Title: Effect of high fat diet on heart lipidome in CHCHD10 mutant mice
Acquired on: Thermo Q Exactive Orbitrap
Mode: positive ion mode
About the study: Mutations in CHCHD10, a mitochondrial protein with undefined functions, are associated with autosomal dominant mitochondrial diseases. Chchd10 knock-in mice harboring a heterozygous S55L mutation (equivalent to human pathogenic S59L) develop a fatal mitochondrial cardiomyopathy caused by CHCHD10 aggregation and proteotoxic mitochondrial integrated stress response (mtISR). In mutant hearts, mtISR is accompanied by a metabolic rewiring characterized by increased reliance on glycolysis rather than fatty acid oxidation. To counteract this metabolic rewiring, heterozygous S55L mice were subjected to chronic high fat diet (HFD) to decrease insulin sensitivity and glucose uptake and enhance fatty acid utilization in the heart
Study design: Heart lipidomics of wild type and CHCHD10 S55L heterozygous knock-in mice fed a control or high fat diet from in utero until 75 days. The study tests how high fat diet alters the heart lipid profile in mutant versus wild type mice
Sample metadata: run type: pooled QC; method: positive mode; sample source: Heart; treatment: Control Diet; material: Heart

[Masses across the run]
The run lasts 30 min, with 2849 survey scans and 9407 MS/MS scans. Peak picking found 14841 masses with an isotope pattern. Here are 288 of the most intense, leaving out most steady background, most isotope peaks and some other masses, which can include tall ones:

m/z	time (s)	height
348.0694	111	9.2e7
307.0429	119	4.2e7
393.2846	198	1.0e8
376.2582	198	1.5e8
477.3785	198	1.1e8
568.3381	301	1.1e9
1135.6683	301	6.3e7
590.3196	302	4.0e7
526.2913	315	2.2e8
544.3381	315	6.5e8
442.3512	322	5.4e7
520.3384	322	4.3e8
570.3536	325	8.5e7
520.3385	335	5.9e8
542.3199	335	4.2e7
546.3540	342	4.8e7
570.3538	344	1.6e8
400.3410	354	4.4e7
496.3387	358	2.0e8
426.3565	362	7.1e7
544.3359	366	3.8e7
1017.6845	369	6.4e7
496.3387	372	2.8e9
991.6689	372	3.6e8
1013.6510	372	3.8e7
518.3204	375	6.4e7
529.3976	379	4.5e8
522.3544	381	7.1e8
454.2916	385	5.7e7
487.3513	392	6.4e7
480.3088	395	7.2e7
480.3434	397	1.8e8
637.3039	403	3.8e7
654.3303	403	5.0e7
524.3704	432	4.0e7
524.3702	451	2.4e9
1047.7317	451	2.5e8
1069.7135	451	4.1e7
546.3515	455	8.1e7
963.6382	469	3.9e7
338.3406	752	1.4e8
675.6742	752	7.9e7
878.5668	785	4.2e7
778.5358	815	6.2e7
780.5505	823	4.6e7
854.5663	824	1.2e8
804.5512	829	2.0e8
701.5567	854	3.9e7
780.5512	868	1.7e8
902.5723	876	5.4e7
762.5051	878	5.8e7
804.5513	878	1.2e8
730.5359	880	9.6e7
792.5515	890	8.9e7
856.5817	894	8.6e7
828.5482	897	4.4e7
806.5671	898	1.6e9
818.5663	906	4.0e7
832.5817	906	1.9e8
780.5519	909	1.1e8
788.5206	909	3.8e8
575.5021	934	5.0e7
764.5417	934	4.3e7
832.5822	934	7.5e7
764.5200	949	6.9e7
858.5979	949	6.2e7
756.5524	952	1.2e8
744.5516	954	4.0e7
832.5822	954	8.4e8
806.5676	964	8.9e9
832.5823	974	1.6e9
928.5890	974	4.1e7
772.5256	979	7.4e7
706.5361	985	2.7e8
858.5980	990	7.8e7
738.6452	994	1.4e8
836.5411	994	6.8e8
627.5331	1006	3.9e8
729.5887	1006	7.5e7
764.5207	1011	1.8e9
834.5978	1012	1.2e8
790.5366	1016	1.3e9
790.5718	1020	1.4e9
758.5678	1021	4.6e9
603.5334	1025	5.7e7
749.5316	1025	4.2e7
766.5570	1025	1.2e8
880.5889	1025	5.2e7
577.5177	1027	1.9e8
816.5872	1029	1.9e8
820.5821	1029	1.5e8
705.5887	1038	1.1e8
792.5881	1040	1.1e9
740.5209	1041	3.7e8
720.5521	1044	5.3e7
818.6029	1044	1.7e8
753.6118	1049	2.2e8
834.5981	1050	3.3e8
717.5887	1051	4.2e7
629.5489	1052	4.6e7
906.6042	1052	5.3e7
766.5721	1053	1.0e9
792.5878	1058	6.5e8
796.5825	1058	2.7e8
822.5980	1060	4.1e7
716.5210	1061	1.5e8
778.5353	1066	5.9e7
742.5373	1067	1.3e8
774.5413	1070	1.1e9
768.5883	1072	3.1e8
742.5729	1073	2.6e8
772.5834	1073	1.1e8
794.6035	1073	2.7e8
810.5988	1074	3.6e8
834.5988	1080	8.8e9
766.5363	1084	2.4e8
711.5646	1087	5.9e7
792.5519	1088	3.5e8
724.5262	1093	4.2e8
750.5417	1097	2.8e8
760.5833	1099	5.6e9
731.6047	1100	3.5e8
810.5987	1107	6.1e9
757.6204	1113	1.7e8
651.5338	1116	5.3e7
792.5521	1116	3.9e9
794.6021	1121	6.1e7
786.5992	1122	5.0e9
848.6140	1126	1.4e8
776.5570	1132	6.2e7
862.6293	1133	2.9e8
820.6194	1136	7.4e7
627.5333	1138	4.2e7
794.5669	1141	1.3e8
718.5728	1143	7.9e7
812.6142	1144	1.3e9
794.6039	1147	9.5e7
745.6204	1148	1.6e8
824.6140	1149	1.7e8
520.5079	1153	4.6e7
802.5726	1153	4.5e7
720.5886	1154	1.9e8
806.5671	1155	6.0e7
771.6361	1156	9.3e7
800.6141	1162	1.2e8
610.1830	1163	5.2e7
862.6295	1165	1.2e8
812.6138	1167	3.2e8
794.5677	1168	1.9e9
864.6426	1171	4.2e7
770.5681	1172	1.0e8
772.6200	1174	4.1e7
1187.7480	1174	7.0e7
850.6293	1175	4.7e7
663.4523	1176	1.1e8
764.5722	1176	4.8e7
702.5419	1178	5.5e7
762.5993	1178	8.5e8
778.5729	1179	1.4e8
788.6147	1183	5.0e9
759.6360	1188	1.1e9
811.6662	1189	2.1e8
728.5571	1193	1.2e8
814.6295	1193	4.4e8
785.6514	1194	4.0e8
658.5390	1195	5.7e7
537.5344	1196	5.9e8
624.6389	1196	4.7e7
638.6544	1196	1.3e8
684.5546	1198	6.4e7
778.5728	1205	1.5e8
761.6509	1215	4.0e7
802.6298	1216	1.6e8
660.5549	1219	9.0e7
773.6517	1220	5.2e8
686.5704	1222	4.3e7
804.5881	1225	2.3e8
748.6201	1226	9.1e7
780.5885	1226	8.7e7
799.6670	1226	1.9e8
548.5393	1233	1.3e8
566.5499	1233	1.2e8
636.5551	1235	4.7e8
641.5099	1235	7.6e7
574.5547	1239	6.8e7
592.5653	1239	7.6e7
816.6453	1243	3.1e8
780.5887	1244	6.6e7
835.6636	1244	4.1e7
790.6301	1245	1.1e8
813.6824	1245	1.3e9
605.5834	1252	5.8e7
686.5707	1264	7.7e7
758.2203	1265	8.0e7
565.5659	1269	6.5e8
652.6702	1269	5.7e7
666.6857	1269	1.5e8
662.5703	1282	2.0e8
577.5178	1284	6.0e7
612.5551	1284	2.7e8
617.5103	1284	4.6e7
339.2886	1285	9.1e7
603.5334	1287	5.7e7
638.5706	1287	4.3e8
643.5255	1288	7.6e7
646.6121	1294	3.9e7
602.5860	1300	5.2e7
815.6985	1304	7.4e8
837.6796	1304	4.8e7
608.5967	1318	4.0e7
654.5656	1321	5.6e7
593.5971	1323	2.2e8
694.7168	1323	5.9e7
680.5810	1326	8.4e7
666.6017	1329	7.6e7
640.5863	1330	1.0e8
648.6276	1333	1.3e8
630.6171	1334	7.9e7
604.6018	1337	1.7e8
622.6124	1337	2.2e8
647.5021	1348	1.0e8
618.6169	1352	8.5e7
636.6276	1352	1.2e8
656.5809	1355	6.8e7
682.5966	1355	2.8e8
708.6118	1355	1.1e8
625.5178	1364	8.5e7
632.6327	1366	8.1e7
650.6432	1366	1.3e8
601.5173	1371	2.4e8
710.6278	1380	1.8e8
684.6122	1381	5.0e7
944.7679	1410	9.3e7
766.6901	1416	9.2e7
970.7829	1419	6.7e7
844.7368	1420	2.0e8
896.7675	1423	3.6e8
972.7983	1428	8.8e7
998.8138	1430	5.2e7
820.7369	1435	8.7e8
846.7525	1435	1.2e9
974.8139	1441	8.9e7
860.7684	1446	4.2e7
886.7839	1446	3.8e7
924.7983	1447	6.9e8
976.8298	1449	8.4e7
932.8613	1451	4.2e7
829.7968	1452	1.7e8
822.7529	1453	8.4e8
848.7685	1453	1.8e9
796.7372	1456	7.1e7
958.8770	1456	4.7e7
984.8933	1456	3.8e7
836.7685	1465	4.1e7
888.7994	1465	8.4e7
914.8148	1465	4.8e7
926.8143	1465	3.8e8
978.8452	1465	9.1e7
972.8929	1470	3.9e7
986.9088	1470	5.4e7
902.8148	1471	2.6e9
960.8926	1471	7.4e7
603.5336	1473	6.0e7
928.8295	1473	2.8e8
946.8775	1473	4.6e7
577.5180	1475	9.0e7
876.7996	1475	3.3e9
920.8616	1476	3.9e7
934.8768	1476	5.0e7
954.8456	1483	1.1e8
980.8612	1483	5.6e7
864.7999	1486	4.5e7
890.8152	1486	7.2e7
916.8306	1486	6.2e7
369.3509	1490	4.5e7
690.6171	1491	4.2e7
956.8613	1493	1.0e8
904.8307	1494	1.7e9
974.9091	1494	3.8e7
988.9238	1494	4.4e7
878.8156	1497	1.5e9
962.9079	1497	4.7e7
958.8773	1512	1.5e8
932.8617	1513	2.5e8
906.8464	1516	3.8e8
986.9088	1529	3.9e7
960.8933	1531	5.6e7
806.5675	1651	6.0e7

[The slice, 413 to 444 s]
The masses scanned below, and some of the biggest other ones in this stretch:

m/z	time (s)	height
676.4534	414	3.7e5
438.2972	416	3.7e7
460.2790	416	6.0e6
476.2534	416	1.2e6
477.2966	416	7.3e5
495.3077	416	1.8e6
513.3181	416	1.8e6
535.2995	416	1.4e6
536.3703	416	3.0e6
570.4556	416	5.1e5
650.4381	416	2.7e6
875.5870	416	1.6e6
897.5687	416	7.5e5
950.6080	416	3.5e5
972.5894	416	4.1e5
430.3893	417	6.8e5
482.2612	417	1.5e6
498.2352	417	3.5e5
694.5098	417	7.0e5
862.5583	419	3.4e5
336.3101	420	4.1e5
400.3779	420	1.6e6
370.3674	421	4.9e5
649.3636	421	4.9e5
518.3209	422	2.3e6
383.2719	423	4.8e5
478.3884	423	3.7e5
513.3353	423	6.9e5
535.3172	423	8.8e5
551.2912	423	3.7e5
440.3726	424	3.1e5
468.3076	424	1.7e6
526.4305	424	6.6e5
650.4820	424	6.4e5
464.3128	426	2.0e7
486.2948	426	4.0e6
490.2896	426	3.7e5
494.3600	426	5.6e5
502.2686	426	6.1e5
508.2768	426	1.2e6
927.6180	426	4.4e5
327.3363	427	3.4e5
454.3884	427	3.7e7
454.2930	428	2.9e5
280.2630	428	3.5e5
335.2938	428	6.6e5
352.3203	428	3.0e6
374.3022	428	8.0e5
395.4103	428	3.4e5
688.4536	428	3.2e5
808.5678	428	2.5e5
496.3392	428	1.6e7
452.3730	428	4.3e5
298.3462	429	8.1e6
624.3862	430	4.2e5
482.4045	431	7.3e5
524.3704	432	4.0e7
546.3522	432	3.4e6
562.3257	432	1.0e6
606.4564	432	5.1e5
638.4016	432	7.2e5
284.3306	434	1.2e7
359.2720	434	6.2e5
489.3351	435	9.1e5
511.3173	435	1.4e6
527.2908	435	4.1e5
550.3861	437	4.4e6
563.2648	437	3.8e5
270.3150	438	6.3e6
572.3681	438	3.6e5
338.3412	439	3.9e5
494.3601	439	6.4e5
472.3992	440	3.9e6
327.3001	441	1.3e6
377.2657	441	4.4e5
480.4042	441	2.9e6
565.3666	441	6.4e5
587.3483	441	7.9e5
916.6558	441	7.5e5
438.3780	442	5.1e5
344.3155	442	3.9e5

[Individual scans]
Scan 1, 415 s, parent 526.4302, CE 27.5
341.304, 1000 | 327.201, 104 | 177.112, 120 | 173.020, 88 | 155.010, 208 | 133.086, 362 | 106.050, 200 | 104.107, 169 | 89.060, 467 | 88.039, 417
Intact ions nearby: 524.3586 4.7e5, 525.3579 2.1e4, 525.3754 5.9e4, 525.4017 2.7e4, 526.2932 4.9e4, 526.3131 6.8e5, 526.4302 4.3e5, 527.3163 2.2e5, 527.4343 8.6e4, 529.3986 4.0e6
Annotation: Best ion formula, uncertain: C27H60NO8+. Confidence 0.80. The spectrum may be mixed.
Peak formulas, by exact mass:
- 327.201 C14H31O8+

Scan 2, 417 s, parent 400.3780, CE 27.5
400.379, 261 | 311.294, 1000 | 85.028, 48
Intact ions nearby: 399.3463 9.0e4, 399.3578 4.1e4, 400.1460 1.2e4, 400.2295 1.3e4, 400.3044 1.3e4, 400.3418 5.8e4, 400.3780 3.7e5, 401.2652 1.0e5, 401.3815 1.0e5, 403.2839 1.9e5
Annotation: Ion C24H50NO3+, likely [M]+ of C24H50NO3; structure open. Confidence 0.78.
Peak formulas, by exact mass:
- 85.028 C4H5O2+
- 311.294 C20H39O2+ (C4H11NO lost)
- 400.379 C24H50NO3+ (precursor)
Chance of each structure for C24H50NO3 [M]+:
- 2-hydroxyethyl-dimethyl-(2-octadecanoyloxyethyl)azanium, CCCCCCCCCCCCCCCCCC(=O)OCC[N+](C)(C)CCO 0.43
- other 0.57

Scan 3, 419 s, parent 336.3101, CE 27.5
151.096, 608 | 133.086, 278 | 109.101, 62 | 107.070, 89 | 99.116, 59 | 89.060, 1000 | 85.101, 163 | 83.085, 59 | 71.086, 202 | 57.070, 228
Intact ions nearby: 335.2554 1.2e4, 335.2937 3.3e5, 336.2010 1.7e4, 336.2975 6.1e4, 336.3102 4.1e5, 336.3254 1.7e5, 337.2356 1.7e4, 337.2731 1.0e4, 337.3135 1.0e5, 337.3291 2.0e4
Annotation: [M+NH4]+ of C18H38O4; probably Triethylene Glycol Monododecyl Ether, CCCCCCCCCCCCOCCOCCOCCO or a near isomer. Confidence 0.78. Class: Organooxygen compounds.
Peak formulas, by exact mass:
- 57.070 C4H9+
- 71.086 C5H11+
- 83.085 C6H11+
- 85.101 C6H13+
- 99.116 C7H15+
- 107.070 C4H11O3+
- 109.101 C8H13+
- 151.096 C6H15O4+

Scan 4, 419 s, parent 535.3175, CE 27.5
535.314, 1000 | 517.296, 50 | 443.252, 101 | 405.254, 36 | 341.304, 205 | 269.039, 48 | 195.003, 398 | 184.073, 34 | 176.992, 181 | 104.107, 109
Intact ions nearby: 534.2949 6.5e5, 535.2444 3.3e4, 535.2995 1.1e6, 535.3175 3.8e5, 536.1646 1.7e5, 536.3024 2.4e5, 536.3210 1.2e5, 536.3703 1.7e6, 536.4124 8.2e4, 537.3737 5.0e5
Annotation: Low-mass fragments fit 104.107 C5H14NO+. Commonly read as 104.107 (choline), though other structures fit. The spectrum may be mixed.

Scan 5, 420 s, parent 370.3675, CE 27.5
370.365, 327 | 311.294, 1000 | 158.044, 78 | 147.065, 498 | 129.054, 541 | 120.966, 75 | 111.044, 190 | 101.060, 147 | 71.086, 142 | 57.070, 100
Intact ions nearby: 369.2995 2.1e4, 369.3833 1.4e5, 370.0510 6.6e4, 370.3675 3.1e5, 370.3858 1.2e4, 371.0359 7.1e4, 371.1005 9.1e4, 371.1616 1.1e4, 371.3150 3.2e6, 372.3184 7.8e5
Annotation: [M]+ of C23H48NO2; probably Choline stearate, CCCCCCCCCCCCCCCCCC(=O)OCC[N+](C)(C)C or a near isomer. Confidence 0.78.
Peak formulas, by exact mass:
- 57.070 C4H9+
- 71.086 C5H11+
- 101.060 C5H9O2+
- 311.294 C20H39O2+ (C3H9N lost)
- 370.365 C23H48NO2+ (precursor)

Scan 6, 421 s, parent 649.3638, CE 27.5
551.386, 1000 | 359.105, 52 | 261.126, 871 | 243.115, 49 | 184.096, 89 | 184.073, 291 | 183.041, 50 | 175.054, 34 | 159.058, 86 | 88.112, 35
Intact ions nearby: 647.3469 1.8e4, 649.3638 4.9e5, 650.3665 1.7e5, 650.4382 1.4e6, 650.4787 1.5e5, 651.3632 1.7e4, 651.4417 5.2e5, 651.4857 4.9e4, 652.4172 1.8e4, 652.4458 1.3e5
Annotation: Ion C31H58N2O8PS+, likely [M+H]+ of C31H57N2O8PS; structure open. Confidence 0.96. Class: Carboxylic acids and derivatives.
Peak formulas, by exact mass:
- 159.058 C6H11N2OS+
- 183.041 C5H12O5P+
- 184.096 C9H14NO3+
- 243.115 C12H20O3P+
- 551.386 C31H55N2O4S+ (H3PO4 lost)
Chance of each structure for C31H57N2O8PS [M+H]+:
- CCCCCC=CCC=CCCCCCCCCCC(=O)SCCNC(=O)CCNC(=O)C(O)C(C)(C)COP(=O)(O)O (in silico) 0.21
- other 0.79

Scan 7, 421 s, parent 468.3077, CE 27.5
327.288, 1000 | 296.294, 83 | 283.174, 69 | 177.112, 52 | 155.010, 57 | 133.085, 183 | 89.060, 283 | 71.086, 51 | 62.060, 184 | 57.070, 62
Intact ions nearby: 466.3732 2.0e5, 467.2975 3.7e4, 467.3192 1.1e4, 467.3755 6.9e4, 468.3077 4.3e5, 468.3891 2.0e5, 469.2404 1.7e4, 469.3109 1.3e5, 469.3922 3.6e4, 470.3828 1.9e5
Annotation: Lipid: LPE 17:0 (C22H46NO7P, [M+H]+).
Peak formulas, by exact mass:
- 57.070 C4H9+
- 62.060 C2H8NO+
- 71.086 C5H11+
- 89.060 C4H9O2+
- 133.085 C6H13O3+
- 155.010 C3H8O5P+
- 177.112 C8H17O4+
- 296.294 C19H38NO+
- 327.288 C20H39O3+

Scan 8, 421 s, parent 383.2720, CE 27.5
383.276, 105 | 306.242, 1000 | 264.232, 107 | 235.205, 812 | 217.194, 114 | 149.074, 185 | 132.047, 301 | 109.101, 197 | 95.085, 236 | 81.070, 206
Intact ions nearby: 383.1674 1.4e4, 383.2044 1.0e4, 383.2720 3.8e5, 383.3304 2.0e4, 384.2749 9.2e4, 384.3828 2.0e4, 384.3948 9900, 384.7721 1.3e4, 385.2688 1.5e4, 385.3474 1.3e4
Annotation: Tentative formulas, best first: C21H39N2O2S+ 0.22. Low-mass fragments fit 109.101 C8H13+, 95.085 C7H11+, 81.070 C6H9+.

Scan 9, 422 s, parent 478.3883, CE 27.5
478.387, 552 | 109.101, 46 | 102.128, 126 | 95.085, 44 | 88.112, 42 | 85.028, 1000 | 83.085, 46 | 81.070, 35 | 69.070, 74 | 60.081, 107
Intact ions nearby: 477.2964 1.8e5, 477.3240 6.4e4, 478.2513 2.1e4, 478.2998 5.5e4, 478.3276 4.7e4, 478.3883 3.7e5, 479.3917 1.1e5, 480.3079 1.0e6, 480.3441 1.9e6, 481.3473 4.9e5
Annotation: Lipid: CAR 22:3 (C29H51NO4, [M+H]+).
Peak formulas, by exact mass:
- 60.081 C3H10N+
- 69.070 C5H9+
- 83.085 C6H11+
- 85.028 C4H5O2+
- 88.112 C5H14N+
- 95.085 C7H11+
- 102.128 C6H16N+
- 109.101 C8H13+
- 478.387 C29H52NO4+ (precursor)

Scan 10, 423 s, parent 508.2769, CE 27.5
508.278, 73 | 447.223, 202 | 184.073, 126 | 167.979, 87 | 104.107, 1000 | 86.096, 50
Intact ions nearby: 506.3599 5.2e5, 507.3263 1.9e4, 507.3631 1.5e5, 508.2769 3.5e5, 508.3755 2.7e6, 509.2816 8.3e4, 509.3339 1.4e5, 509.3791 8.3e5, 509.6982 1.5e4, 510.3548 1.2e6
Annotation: Tentative formulas, best first: C27H39N3NaO5+ 0.53. Top candidate: [M+Na]+ of C27H39N3O5. Under C27H39N3NaO5+: assigned product ions: 447.223 C25H32N2NaO4+, 104.107 C5H14NO+, 86.096 C5H12N+. The spectrum may be mixed.

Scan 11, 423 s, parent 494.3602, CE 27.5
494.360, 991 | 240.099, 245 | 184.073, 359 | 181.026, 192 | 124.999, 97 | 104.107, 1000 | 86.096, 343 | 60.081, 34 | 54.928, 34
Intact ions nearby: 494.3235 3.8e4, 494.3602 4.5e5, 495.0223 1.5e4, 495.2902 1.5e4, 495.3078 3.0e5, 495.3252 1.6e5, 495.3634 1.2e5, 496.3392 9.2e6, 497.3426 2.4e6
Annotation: Ion C25H53NO6P+, likely [M+H]+ of C25H52NO6P; structure open. Confidence 0.97. Class: Glycerophospholipids.
Peak formulas, by exact mass:
- 86.096 C5H12N+
- 104.107 C5H14NO+
- 124.999 C2H6O4P+
- 181.026 C5H10O5P+
- 240.099 C8H19NO5P+
- 494.360 C25H53NO6P+ (precursor)

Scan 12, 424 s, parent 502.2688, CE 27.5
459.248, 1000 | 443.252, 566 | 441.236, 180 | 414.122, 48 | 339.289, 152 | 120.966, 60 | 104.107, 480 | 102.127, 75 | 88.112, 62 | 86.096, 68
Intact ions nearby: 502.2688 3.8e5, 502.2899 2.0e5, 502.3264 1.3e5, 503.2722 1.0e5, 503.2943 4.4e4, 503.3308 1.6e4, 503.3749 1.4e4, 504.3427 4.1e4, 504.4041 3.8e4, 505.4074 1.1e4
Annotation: Best ion formula, uncertain: C23H46KNO6P+. This ion alone may not settle the call.

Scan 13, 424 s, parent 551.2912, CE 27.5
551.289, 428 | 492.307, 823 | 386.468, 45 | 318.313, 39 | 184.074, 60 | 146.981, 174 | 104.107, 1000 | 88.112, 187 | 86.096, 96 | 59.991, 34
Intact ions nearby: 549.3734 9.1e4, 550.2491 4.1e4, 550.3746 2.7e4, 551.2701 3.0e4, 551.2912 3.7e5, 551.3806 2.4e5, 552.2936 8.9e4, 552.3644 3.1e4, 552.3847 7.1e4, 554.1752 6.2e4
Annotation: Low-mass fragments fit 104.107 C5H14NO+, 88.112 C5H14N+, 86.096 C5H12N+. Commonly read as 104.107 (choline), though other structures fit.

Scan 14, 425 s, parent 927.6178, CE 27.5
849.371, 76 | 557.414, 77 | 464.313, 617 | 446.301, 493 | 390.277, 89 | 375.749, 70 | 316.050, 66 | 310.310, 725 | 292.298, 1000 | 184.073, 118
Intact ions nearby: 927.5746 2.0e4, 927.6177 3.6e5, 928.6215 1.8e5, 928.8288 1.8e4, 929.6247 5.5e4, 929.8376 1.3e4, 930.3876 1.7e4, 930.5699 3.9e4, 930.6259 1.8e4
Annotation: Elutes with scan 12, and the two masses fit one molecule, C23H46NO6P, as [M+K]+ there and [2M+H]+ here. The ion is then C46H93N2O12P2+.
Peak formulas, by exact mass:
- 310.310 C20H40NO+
- 446.301 C23H45NO5P+
- 464.313 C23H47NO6P+
- 557.414 C30H57N2O7+

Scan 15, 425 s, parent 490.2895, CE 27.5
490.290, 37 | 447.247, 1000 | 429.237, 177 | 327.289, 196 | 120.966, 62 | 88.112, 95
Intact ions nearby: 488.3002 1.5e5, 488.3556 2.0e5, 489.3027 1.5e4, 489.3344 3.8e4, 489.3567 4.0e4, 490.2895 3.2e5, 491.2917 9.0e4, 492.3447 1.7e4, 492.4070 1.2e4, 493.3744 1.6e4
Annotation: Appears at about the same time as scan 7, and the two masses fit one molecule, C22H46NO7P, as [M+H]+ there and [M+Na]+ here. A weak lead: LPE 17:0, C22H46NO7P, [M+Na]+. Confidence 0.95.
Peak formulas, by exact mass:
- 88.112 C5H14N+
- 327.289 C20H39O3+
- 429.237 C20H39NaO6P+ (C2H7NO lost)
- 447.247 C20H41NaO7P+ (C2H5N lost)
- 490.290 C22H46NNaO7P+ (precursor)

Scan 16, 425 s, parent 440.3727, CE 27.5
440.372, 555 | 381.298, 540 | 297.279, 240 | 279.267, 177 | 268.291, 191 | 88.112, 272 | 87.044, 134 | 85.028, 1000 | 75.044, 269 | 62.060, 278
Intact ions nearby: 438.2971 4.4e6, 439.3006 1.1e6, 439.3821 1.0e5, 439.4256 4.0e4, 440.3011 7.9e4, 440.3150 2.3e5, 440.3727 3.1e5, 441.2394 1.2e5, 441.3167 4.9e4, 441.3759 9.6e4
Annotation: Best ion formula, uncertain: C26H50NO4+. Confidence 0.58. Class: Fatty Acyls. The spectrum may be mixed.
Peak formulas, by exact mass:
- 62.060 C2H8NO+
- 75.044 C3H7O2+
- 85.028 C4H5O2+
- 87.044 C4H7O2+
- 88.112 C5H14N+
- 279.267 C19H35O+
- 297.279 C19H37O2+
- 440.372 C26H50NO4+ (precursor)

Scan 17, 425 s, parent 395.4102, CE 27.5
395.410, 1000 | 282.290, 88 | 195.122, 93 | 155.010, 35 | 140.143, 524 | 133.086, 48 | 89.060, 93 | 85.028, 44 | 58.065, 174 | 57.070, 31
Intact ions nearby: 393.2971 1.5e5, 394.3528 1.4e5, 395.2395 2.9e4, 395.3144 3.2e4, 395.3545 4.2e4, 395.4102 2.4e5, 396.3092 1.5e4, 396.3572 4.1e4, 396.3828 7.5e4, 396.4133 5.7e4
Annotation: Tentatively HALS: 61260-55-7, CC1(C)CC(NCCCCCCNC2CC(C)(C)NC(C)(C)C2)CC(C)(C)N1 or a related isomer (C24H50N4, [M+H]+). Confidence 0.69. Class: Piperidines.
Peak formulas, by exact mass:
- 57.070 C4H9+
- 58.065 C3H8N+
- 140.143 C9H18N+
- 282.290 C17H36N3+
- 395.410 C24H51N4+ (precursor)
Chance of each structure for C24H50N4 [M+H]+:
- HALS: 61260-55-7, CC1(C)CC(NCCCCCCNC2CC(C)(C)NC(C)(C)C2)CC(C)(C)N1 0.36
- CC1NC(C)(C)CC(NCCCCCCNC2CC(C)(C)NC(C)C2C)C1C 0.03
- CCCCCC(N)N(C1CC(C)(C)NC(C)(C)C1)C1CC(C)(C)NC(C)(C)C1 0.03
- other 0.58

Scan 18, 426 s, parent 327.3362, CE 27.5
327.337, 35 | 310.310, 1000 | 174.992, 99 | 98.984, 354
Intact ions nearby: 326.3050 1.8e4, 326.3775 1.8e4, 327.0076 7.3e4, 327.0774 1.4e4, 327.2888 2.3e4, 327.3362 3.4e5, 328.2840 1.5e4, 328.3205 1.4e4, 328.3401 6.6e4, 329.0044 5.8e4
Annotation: Ion C20H43N2O+, likely [M+H]+ of C20H42N2O; structure open. Confidence 0.92.
Peak formulas, by exact mass:
- 310.310 C20H40NO+ (NH3 lost)
- 327.337 C20H43N2O+ (precursor)
Chance of each structure for C20H42N2O [M+H]+:
- N-(2-aminoethyl)octadecanamide, CCCCCCCCCCCCCCCCCC(=O)NCCN 0.17
- CCCCCCCCCCCCCCCCC(=O)NCCCN (in silico) 0.05
- other 0.78

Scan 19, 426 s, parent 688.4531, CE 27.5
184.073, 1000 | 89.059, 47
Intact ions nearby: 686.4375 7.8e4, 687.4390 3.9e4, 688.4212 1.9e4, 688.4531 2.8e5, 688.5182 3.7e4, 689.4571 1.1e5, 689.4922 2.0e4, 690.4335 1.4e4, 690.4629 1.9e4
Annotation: Best ion formula, uncertain: C36H67NO9P+. Confidence 0.88. Class: Glycerophospholipids.

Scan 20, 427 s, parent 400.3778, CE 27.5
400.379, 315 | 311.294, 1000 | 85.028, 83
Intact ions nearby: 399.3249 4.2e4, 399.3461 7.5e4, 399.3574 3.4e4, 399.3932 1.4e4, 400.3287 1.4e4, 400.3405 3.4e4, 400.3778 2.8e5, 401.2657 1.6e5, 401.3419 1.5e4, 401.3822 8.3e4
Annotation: Ion C24H50NO3+, likely [M]+ of C24H50NO3; structure open. Confidence 0.81.
Peak formulas, by exact mass:
- 85.028 C4H5O2+
- 311.294 C20H39O2+ (C4H11NO lost)
- 400.379 C24H50NO3+ (precursor)
Chance of each structure for C24H50NO3 [M]+:
- 2-hydroxyethyl-dimethyl-(2-octadecanoyloxyethyl)azanium, CCCCCCCCCCCCCCCCCC(=O)OCC[N+](C)(C)CCO 0.49
- other 0.51

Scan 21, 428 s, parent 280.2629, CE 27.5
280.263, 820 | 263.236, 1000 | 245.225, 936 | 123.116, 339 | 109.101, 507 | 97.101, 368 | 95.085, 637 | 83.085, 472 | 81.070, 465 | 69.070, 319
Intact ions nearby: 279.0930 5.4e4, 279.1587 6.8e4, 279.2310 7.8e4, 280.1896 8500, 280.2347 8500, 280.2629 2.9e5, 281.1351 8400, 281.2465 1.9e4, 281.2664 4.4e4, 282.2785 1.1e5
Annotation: Ion formula C18H34NO+; adduct and structure open. May be an in-source fragment. Confidence 1.00.
Peak formulas, by exact mass:
- 69.070 C5H9+
- 81.070 C6H9+
- 83.085 C6H11+
- 95.085 C7H11+
- 97.101 C7H13+
- 109.101 C8H13+
- 123.116 C9H15+
- 245.225 C18H29+ (H2O + NH3 lost)
- 263.236 C18H31O+ (NH3 lost)
- 280.263 C18H34NO+ (precursor)

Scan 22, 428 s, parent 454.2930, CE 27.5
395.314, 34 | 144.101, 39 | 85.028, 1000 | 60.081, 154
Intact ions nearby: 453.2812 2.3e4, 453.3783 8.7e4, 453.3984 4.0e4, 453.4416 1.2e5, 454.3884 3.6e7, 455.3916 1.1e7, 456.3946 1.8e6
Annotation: Likely the lipid LPE 16:0 (C21H44NO7P, [M+H]+). This scan alone may not settle the call. Confidence 0.71. The spectrum may be mixed.
Peak formulas, by exact mass:
- 60.081 C3H10N+
- 85.028 C4H5O2+

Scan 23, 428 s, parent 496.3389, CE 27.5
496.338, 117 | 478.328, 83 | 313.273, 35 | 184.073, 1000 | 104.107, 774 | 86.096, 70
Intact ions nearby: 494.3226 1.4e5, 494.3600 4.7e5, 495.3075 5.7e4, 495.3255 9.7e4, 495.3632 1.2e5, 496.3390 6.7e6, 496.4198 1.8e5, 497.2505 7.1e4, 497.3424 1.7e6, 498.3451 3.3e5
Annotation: LPC 16:0, C24H50NO7P, [M+H]+; lysophosphatidylcholine by its class-specific fragments.
Peak formulas, by exact mass:
- 86.096 C5H12N+
- 104.107 C5H14NO+
- 478.328 C24H49NO6P+ (H2O lost)
- 496.338 C24H51NO7P+ (precursor)

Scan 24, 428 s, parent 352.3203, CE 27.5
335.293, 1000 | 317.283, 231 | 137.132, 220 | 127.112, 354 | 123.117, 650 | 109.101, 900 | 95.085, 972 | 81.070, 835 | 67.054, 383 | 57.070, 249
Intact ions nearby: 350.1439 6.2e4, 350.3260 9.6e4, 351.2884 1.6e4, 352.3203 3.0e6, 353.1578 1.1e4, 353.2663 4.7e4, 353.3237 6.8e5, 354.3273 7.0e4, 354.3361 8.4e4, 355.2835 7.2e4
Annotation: Ion formula C22H42NO2+; adduct and structure open. Confidence 1.00. Class: Fatty Acyls. May be an in-source fragment.
Peak formulas, by exact mass:
- 57.070 C4H9+
- 67.054 C5H7+
- 81.070 C6H9+
- 95.085 C7H11+
- 109.101 C8H13+
- 123.117 C9H15+
- 127.112 C8H15O+
- 137.132 C10H17+
- 317.283 C22H37O+ (H2O + NH3 lost)
- 335.293 C22H39O2+ (NH3 lost)

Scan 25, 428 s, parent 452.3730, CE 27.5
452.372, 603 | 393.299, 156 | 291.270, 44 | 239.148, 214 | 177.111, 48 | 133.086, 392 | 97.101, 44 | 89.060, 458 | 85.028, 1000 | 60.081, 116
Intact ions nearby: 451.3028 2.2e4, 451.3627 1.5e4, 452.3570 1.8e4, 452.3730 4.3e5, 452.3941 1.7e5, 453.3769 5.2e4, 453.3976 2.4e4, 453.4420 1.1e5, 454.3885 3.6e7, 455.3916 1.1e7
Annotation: Lipid: CAR 20:2 (C27H49NO4, [M+H]+). Double-bond position and branching are not determined.
Peak formulas, by exact mass:
- 60.081 C3H10N+
- 85.028 C4H5O2+
- 97.101 C7H13+
- 393.299 C24H41O4+ (C3H9N lost)
- 452.372 C27H50NO4+ (precursor)

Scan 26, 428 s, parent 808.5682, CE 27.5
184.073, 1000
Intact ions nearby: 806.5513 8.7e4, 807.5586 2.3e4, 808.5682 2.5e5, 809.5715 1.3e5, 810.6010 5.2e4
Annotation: Ion C42H83NO11P+, likely [M+H]+ of C42H82NO11P; structure open. Confidence 0.87. Class: Glycerophospholipids.

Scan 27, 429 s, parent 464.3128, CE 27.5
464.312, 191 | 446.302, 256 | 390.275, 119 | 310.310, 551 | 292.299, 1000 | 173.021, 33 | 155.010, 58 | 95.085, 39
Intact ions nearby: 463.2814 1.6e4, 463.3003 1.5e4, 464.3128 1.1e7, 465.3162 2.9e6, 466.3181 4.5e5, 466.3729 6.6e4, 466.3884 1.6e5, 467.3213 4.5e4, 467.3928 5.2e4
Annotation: Appears at about the same time as scan 12, and the two masses fit one molecule, C23H46NO6P, as [M+K]+ there and [M+H]+ here. So this ion is probably C23H47NO6P+.
Peak formulas, by exact mass:
- 155.010 C3H8O5P+
- 292.299 C20H38N+
- 310.310 C20H40NO+
- 390.275 C20H41NO4P+ (C3H6O2 lost)
- 446.302 C23H45NO5P+ (H2O lost)
- 464.312 C23H47NO6P+ (precursor)
Chance of each structure for C23H46NO6P [M+H]+:
- CCCCCC=CCC=CCCCCCCCCNCCOP(=O)(O)OCC(O)CO (in silico) 0.13
- other 0.87

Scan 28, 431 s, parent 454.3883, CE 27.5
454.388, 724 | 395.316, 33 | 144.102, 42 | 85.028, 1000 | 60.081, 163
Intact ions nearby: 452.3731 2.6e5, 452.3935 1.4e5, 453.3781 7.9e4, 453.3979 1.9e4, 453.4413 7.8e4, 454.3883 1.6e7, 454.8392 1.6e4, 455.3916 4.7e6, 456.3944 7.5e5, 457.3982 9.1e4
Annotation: Fragments are those of a acylcarnitine. Mass fits CAR 20:1, C27H51NO4, as [M+H]+.
Peak formulas, by exact mass:
- 60.081 C3H10N+
- 85.028 C4H5O2+
- 144.102 C7H14NO2+
- 454.388 C27H52NO4+ (precursor)

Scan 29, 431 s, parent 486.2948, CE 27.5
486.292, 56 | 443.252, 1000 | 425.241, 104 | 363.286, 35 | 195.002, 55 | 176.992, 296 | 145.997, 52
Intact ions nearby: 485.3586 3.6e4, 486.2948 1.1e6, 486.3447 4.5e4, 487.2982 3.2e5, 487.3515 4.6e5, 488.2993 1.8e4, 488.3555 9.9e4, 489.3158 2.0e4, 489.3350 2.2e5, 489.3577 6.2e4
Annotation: Elutes with scan 27, and the two masses fit one molecule, C23H46NO6P, as [M+H]+ there and [M+Na]+ here. [M+Na]+ of LPE O-18:2, C23H46NO6P. Confidence 0.90.
Peak formulas, by exact mass:
- 145.997 C2H6NNaO3P+
- 176.992 C3H7NaO5P+
- 195.002 C3H9NaO6P+
- 425.241 C21H39NaO5P+ (C2H7NO lost)
- 443.252 C21H41NaO6P+ (C2H5N lost)
- 486.292 C23H46NNaO6P+ (precursor)

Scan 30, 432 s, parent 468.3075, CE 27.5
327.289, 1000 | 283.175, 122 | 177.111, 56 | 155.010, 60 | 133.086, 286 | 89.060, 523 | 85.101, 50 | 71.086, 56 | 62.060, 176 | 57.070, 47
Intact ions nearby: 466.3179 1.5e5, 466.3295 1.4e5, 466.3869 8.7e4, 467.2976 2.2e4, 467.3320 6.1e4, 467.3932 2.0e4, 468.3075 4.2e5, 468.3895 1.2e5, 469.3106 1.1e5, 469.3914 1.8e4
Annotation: Lipid: LPE 17:0 (C22H46NO7P, [M+H]+).
Peak formulas, by exact mass:
- 57.070 C4H9+
- 62.060 C2H8NO+
- 71.086 C5H11+
- 85.101 C6H13+
- 89.060 C4H9O2+
- 133.086 C6H13O3+
- 155.010 C3H8O5P+
- 177.111 C8H17O4+
- 327.289 C20H39O3+

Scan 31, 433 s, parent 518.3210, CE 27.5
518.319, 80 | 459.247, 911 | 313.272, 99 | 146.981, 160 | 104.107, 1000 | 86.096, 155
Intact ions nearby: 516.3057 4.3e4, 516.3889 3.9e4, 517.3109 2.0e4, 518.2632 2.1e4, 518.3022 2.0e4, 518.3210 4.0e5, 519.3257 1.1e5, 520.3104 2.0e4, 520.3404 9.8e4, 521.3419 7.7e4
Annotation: C24H50NO7P, seen as [M+Na]+: LPC 16:0. Compound class: lysophosphatidylcholine.
Peak formulas, by exact mass:
- 86.096 C5H12N+
- 104.107 C5H14NO+
- 146.981 C2H5NaO4P+
- 313.272 C19H37O3+
- 459.247 C21H41NaO7P+ (C3H9N lost)
- 518.319 C24H50NNaO7P+ (precursor)

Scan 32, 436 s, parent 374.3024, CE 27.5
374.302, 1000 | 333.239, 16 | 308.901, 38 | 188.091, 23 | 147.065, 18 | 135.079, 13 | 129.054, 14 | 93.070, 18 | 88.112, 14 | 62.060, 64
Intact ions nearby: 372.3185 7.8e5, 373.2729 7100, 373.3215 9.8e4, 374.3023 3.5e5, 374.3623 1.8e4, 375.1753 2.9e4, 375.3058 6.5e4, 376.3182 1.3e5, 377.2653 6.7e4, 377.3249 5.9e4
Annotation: Appears at about the same time as scan 24, and together they fit one molecule, C22H41NO2, as [M+H]+ there and [M+Na]+ here. The ion is then C22H41NNaO2+.
Peak formulas, by exact mass:
- 62.060 C2H8NO+
- 88.112 C5H14N+
- 93.070 C7H9+
- 135.079 C9H11O+
- 374.302 C22H41NNaO2+ (precursor)

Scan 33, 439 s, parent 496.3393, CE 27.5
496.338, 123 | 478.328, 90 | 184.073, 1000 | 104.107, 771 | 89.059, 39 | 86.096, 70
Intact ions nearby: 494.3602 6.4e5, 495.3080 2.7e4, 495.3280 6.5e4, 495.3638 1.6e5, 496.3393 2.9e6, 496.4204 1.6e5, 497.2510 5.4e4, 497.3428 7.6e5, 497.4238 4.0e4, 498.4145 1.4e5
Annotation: [M+H]+ of LPC 16:0, C24H50NO7P (rule-based lipid annotation).
Peak formulas, by exact mass:
- 86.096 C5H12N+
- 104.107 C5H14NO+
- 478.328 C24H49NO6P+ (H2O lost)
- 496.338 C24H51NO7P+ (precursor)

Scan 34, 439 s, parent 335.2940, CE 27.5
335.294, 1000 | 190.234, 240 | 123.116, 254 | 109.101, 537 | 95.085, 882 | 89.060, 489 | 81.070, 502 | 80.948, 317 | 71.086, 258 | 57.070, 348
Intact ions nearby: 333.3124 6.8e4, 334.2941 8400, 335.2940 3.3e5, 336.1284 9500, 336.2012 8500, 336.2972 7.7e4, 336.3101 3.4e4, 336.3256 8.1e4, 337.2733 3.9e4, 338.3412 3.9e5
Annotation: Elutes with scan 24, and together they fit one molecule, C22H41NO2, as [M+H]+ there and [M+H-NH3]+ here. So this ion is probably C22H39O2+.
Peak formulas, by exact mass:
- 57.070 C4H9+
- 71.086 C5H11+
- 81.070 C6H9+
- 95.085 C7H11+
- 109.101 C8H13+
- 123.116 C9H15+
- 335.294 C22H39O2+ (precursor)

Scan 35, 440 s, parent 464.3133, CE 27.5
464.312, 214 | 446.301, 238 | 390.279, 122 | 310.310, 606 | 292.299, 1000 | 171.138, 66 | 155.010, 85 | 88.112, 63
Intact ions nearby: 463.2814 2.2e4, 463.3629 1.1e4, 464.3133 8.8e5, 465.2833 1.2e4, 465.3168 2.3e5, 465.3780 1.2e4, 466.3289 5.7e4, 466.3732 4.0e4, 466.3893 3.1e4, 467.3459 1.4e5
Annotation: Elutes with scan 29, and the two masses fit one molecule, C23H46NO6P, as [M+Na]+ there and [M+H]+ here. Tentative: LPE O-18:2 (C23H46NO6P, [M+H]+). Class: ether lysophosphatidylethanolamine.
Peak formulas, by exact mass:
- 155.010 C3H8O5P+
- 292.299 C20H38N+
- 310.310 C20H40NO+
- 446.301 C23H45NO5P+ (H2O lost)
- 464.312 C23H47NO6P+ (precursor)

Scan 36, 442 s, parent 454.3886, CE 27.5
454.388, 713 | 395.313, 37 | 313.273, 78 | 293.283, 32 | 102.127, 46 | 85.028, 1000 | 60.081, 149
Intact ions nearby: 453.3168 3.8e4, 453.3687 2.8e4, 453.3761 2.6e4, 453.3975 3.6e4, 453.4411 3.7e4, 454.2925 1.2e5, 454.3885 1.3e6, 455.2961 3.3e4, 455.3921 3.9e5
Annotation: Level 3: CAR 20:1 | C27H51NO4 | [M+H]+.
Peak formulas, by exact mass:
- 60.081 C3H10N+
- 85.028 C4H5O2+
- 102.127 C6H16N+
- 313.273 C19H37O3+
- 454.388 C27H52NO4+ (precursor)

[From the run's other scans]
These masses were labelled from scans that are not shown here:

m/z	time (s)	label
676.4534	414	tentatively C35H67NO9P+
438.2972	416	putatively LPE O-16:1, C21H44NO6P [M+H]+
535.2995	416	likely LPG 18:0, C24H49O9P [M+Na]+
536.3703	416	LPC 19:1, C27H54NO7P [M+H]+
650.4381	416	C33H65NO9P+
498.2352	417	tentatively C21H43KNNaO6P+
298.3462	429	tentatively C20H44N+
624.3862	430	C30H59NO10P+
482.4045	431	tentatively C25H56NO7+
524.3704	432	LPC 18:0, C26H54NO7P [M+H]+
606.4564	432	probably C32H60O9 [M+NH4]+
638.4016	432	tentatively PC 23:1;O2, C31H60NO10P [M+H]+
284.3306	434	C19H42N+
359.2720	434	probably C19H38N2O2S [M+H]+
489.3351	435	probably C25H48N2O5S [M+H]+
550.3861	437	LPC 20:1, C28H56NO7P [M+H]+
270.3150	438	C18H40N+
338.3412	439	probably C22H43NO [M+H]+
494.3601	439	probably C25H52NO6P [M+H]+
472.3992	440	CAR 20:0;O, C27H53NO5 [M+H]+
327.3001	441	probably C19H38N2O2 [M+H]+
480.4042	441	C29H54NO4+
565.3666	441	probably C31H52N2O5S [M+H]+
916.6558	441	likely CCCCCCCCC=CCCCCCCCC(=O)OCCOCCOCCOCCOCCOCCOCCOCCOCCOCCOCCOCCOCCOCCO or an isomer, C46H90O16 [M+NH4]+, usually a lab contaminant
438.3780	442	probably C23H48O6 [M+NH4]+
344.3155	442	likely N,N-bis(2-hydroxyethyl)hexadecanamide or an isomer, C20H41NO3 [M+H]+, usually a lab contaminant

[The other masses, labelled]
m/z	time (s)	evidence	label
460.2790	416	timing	probably [M+Na]+ of the molecule that gives 438.2972 (putatively LPE O-16:1)
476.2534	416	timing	probably [M+K]+ of the molecule that gives 438.2972 (putatively LPE O-16:1)
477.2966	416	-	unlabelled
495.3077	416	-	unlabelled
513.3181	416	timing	probably [M+H]+ of the molecule that gives 535.2995 (likely LPG 18:0)
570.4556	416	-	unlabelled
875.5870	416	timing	probably [2M+H]+ of the molecule that gives 438.2972 (putatively LPE O-16:1)
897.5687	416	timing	probably [2M+Na]+ of the molecule that gives 438.2972 (putatively LPE O-16:1)
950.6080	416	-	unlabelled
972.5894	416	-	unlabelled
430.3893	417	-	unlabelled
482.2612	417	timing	probably [M+2Na-H]+ of the molecule that gives 438.2972 (putatively LPE O-16:1)
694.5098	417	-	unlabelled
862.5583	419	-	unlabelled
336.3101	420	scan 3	likely Triethylene Glycol Monododecyl Ether or an isomer, C18H38O4 [M+NH4]+, usually a lab contaminant
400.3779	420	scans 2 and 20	probably C24H50NO3 [M]+
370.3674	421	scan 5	likely Choline stearate or an isomer, C23H48NO2 [M]+
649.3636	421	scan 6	probably C31H57N2O8PS [M+H]+
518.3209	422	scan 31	putatively LPC 16:0, C24H50NO7P [M+Na]+
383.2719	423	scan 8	unlabelled
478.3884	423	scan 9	CAR 22:3, C29H51NO4 [M+H]+
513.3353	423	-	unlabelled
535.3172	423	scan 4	unlabelled
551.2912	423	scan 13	unlabelled
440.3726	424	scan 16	tentatively C26H50NO4+ (the spectrum may be mixed)
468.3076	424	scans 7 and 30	LPE 17:0, C22H46NO7P [M+H]+
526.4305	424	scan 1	tentatively C27H60NO8+ (the spectrum may be mixed)
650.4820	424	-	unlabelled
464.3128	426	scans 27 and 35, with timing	probably [M+H]+ of the molecule that gives 486.2948 (LPE O-18:2)
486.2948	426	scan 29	LPE O-18:2, C23H46NO6P [M+Na]+
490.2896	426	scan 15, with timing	probably [M+Na]+ of the molecule that gives 468.3076 (LPE 17:0)
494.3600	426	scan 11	probably C25H52NO6P [M+H]+
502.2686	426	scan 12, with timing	probably [M+K]+ of the molecule that gives 486.2948 (LPE O-18:2)
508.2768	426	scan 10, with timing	probably [M+2Na-H]+ of the molecule that gives 486.2948 (LPE O-18:2)
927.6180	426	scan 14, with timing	probably [2M+H]+ of the molecule that gives 486.2948 (LPE O-18:2)
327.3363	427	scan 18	probably C20H42N2O [M+H]+
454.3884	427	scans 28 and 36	CAR 20:1, C27H51NO4 [M+H]+
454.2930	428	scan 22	likely LPE 16:0, C21H44NO7P [M+H]+ (the spectrum may be mixed)
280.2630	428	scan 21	C18H34NO+
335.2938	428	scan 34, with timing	probably [M+H-NH3]+ of the molecule that gives 352.3203 (C22H41NO2)
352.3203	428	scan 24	C22H42NO2+, which with 374.3022 and 335.2938 fits [M+H]+ of C22H41NO2
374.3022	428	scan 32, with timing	probably [M+Na]+ of the molecule that gives 352.3203 (C22H41NO2)
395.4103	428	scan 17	tentatively HALS: 61260-55-7 or an isomer, C24H50N4 [M+H]+, usually a lab contaminant
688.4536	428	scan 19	tentatively C36H67NO9P+
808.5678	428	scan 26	probably C42H82NO11P [M+H]+
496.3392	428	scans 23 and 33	LPC 16:0, C24H50NO7P [M+H]+
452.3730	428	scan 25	CAR 20:2, C27H49NO4 [M+H]+
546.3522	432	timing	probably [M+Na]+ of the molecule that gives 524.3704 (LPC 18:0)
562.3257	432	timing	probably [M+K]+ of the molecule that gives 524.3704 (LPC 18:0)
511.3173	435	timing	probably [M+Na]+ of the molecule that gives 489.3351 (C25H48N2O5S)
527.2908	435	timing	probably [M+K]+ of the molecule that gives 489.3351 (C25H48N2O5S)
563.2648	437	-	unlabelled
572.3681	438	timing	probably [M+Na]+ of the molecule that gives 550.3861 (LPC 20:1)
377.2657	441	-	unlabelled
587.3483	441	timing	probably [M+Na]+ of the molecule that gives 565.3666 (C31H52N2O5S)

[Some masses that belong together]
- At 416 s, 6 masses probably come from one molecule, putatively LPE O-16:1 (C21H44NO6P): 438.2972 [M+H]+, 460.2790 [M+Na]+, 476.2534 [M+K]+, 482.2612 [M+2Na-H]+, 875.5870 [2M+H]+ and 897.5687 [2M+Na]+.
- At 416 s, 2 masses probably come from one molecule, likely LPG 18:0 (C24H49O9P): 535.2995 [M+Na]+ and 513.3181 [M+H]+.
- At 424 s, 2 masses probably come from one molecule, LPE 17:0 (C22H46NO7P): 468.3076 [M+H]+ and 490.2896 [M+Na]+.
- At 426 s, 5 masses probably come from one molecule, LPE O-18:2 (C23H46NO6P): 486.2948 [M+Na]+, 464.3128 [M+H]+, 502.2686 [M+K]+, 508.2768 [M+2Na-H]+ and 927.6180 [2M+H]+.
- At 428 s, 3 masses probably come from one molecule, C22H41NO2: 352.3203 [M+H]+, 374.3022 [M+Na]+ and 335.2938 [M+H-NH3]+.
- At 432 s, 3 masses probably come from one molecule, LPC 18:0 (C26H54NO7P): 524.3704 [M+H]+, 546.3522 [M+Na]+ and 562.3257 [M+K]+.
- At 435 s, 3 masses probably come from one molecule, C25H48N2O5S: 489.3351 [M+H]+, 511.3173 [M+Na]+ and 527.2908 [M+K]+.
- At 437 s, 2 masses probably come from one molecule, LPC 20:1 (C28H56NO7P): 550.3861 [M+H]+ and 572.3681 [M+Na]+.
- At 441 s, 2 masses probably come from one molecule, C31H52N2O5S: 565.3666 [M+H]+ and 587.3483 [M+Na]+.